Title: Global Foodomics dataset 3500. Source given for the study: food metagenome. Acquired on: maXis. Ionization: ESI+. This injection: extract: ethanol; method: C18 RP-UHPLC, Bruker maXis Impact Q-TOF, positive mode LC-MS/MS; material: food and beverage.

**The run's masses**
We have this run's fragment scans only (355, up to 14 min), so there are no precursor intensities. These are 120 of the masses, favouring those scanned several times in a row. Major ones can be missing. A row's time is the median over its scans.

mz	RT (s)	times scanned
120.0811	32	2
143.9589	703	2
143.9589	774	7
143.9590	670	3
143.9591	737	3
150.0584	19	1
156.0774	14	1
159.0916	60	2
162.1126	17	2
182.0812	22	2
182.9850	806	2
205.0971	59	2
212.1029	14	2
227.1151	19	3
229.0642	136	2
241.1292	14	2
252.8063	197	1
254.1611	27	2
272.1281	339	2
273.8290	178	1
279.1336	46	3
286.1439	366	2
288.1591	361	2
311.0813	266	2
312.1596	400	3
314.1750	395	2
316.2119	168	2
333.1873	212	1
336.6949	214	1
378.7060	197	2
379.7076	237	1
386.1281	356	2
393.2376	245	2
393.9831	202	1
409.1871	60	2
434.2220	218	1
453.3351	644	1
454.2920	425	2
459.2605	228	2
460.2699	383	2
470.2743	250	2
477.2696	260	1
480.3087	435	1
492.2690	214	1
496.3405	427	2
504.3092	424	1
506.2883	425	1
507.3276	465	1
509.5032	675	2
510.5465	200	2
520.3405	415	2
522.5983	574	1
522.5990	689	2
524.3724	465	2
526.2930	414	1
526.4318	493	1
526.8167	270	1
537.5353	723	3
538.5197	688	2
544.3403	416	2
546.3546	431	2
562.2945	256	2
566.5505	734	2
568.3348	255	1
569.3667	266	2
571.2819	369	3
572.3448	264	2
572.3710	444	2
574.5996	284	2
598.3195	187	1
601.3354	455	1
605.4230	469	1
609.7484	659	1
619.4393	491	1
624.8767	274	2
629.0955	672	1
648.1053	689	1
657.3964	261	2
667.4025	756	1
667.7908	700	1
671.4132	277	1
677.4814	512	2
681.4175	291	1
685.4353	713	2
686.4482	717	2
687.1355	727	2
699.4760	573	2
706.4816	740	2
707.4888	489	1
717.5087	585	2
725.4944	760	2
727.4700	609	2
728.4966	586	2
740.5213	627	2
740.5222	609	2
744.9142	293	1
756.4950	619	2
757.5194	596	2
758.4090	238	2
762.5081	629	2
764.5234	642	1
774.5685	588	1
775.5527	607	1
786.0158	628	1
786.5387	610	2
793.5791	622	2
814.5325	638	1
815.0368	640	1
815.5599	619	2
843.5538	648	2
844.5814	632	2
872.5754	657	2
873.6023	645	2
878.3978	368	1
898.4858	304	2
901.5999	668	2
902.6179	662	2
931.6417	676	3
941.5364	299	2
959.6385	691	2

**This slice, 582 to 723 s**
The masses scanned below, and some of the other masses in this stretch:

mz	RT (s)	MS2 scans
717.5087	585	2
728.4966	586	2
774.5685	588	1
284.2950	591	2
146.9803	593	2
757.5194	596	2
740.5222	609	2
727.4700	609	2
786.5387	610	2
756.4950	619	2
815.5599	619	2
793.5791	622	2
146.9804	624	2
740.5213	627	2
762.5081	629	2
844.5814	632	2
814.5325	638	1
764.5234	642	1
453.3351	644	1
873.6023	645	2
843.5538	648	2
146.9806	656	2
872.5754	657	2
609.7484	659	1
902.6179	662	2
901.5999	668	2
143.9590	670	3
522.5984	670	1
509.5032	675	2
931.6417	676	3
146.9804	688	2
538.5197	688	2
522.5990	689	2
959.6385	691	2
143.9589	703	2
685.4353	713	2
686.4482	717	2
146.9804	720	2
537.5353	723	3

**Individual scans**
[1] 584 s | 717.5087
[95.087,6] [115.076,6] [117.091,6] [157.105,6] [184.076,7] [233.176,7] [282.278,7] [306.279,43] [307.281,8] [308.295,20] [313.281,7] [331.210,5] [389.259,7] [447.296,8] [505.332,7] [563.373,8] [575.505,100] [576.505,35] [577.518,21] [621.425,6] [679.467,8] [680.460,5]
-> Best ion formula, uncertain: C39H74O9P+. A better scan would help confirm this.
Ranked candidates for C39H73O9P [M+H]+:
Phosphatidyl ethanol, CCCCCCC=CCCCCCCCC(=O)OC(COC(=O)CCCCCCCC=CCCCCCCCC)COP(=O)(O)OCCO (0.13)
CCCCCC=CCC=CCCCCCCCC(=O)OC(COC(=O)CCCCCCCCCCCCCCC)COP(=O)(O)OCCO (in silico) (0.05)
something else (0.82)
Annotated peaks:
95.087 C7H11+
115.076 C6H11O2+
117.091 C6H13O2+
233.176 C12H25O4+
505.332 C26H50O7P+
563.373 C29H56O8P+
575.505 C37H67O4+
577.518 C37H69O4+

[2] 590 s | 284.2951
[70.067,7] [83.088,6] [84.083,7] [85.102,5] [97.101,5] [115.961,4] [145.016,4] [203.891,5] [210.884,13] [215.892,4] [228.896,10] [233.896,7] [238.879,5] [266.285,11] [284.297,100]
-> Likely formula C18H37NO ([M+H]+, ion C18H38NO+).

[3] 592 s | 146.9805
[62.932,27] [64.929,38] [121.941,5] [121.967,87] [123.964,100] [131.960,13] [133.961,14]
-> Likely inorganic or metal-containing ion.

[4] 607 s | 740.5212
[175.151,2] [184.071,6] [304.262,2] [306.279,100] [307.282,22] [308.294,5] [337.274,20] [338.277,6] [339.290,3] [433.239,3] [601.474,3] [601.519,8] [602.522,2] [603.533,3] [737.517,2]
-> Tentatively LNAPE 18:2/N-18:2, CCCCCC=CCC=CCCCCCCCC(=O)NCCOP(=O)(O)OCC(O)COC(=O)CCCCCCCC=CCC=CCCCCC or a related isomer (C41H74NO8P, [M+H]+). Class: Glycerophospholipids.
Annotated peaks:
306.279 C20H36NO+
337.274 C21H37O3+
601.519 C39H69O4+

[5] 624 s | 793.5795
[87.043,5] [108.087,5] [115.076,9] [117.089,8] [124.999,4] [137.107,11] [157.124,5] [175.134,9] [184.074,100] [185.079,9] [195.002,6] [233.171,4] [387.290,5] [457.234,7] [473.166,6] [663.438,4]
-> By mass alone: 137.107 C8H13N2+, 115.076 C6H11O2+. No confident formula. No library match.

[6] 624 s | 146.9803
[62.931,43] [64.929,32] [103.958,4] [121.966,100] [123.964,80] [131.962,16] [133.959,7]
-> Likely inorganic or metal-containing ion.

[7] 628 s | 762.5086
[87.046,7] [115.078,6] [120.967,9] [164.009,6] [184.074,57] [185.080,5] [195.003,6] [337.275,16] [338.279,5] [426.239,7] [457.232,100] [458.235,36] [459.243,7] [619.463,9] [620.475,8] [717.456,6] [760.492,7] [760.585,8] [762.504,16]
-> Ion formula C41H74NNaO8P+; adduct and structure open. Class: Glycerophospholipids.
Annotated peaks:
164.009 C2H8NNaO4P+
195.003 C3H9NaO6P+
337.275 C21H37O3+
426.239 C20H38NNaO5P+
457.232 C21H39NaO7P+
762.504 precursor

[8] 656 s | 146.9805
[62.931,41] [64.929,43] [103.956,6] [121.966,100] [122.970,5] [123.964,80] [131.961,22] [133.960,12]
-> Likely inorganic or metal-containing ion.

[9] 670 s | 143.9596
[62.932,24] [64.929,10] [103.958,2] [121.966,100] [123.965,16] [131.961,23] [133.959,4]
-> Likely inorganic or metal-containing ion.

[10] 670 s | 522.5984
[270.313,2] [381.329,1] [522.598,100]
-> Ion formula C36H76N+; adduct and structure open. A better scan would help confirm this.

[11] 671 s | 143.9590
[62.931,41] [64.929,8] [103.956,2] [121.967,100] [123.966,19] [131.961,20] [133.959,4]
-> Likely inorganic or metal-containing ion.

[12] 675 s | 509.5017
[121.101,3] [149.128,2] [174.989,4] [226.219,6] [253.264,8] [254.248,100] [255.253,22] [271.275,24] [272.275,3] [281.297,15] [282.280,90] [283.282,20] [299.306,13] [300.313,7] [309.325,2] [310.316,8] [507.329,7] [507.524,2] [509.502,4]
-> Tentatively N-[2-(tetradecanoylamino)ethyl]hexadecanamide, CCCCCCCCCCCCCCCC(=O)NCCNC(=O)CCCCCCCCCCCCC or a related isomer (C32H64N2O2, [M+H]+). Class: Fatty Acyls.
Annotated peaks:
253.264 C16H33N2+
254.248 C16H32NO+
271.275 C16H35N2O+
281.297 C18H37N2+
282.280 C18H36NO+
299.306 C18H39N2O+
509.502 precursor

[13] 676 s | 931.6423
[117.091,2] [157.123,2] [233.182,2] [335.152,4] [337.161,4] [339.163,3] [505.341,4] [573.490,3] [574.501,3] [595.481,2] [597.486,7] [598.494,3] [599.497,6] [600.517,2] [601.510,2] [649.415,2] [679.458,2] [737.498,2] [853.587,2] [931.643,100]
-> By mass alone: 157.123 C9H17O2+, 117.091 C6H13O2+. No confident formula. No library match.

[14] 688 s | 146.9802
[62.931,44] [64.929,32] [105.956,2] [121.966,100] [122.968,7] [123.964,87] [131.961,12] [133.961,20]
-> Likely inorganic or metal-containing ion.

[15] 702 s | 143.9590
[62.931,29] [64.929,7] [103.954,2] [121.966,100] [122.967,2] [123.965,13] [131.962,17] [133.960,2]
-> Likely inorganic or metal-containing ion.

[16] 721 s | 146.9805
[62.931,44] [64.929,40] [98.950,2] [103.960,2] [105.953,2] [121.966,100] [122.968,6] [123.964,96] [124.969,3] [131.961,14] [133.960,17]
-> Likely inorganic or metal-containing ion.

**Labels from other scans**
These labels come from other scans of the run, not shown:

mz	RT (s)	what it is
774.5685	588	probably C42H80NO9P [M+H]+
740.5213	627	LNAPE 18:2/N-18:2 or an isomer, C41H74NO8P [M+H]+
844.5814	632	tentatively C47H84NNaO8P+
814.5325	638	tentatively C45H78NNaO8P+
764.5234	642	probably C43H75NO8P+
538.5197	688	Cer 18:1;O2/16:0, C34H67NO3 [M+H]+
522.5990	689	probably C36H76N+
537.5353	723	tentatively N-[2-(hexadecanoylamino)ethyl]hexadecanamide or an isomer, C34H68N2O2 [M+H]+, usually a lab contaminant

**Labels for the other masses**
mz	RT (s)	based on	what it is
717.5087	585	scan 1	tentatively C39H74O9P+
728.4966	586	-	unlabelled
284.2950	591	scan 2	probably C18H37NO [M+H]+
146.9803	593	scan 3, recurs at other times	probably an inorganic or metal-containing ion (perhaps background, or a peak's tail)
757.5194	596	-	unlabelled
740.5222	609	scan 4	tentatively LNAPE 18:2/N-18:2 or an isomer, C41H74NO8P [M+H]+
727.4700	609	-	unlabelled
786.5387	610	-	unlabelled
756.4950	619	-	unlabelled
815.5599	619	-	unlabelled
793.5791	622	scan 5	unlabelled
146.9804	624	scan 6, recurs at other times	probably an inorganic or metal-containing ion (perhaps background, or a peak's tail)
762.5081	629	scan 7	C41H74NNaO8P+
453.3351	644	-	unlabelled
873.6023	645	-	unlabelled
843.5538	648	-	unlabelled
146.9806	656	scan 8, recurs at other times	probably an inorganic or metal-containing ion (perhaps background, or a peak's tail)
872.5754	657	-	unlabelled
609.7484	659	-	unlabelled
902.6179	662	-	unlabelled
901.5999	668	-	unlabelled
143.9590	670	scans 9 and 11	probably an inorganic or metal-containing ion
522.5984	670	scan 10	probably C36H76N+
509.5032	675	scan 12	tentatively N-[2-(tetradecanoylamino)ethyl]hexadecanamide or an isomer, C32H64N2O2 [M+H]+, usually a lab contaminant
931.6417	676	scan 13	unlabelled
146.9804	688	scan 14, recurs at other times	probably an inorganic or metal-containing ion (perhaps background, or a peak's tail)
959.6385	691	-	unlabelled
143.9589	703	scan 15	probably an inorganic or metal-containing ion
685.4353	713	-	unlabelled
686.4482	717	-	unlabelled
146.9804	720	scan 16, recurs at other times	probably an inorganic or metal-containing ion (perhaps background, or a peak's tail)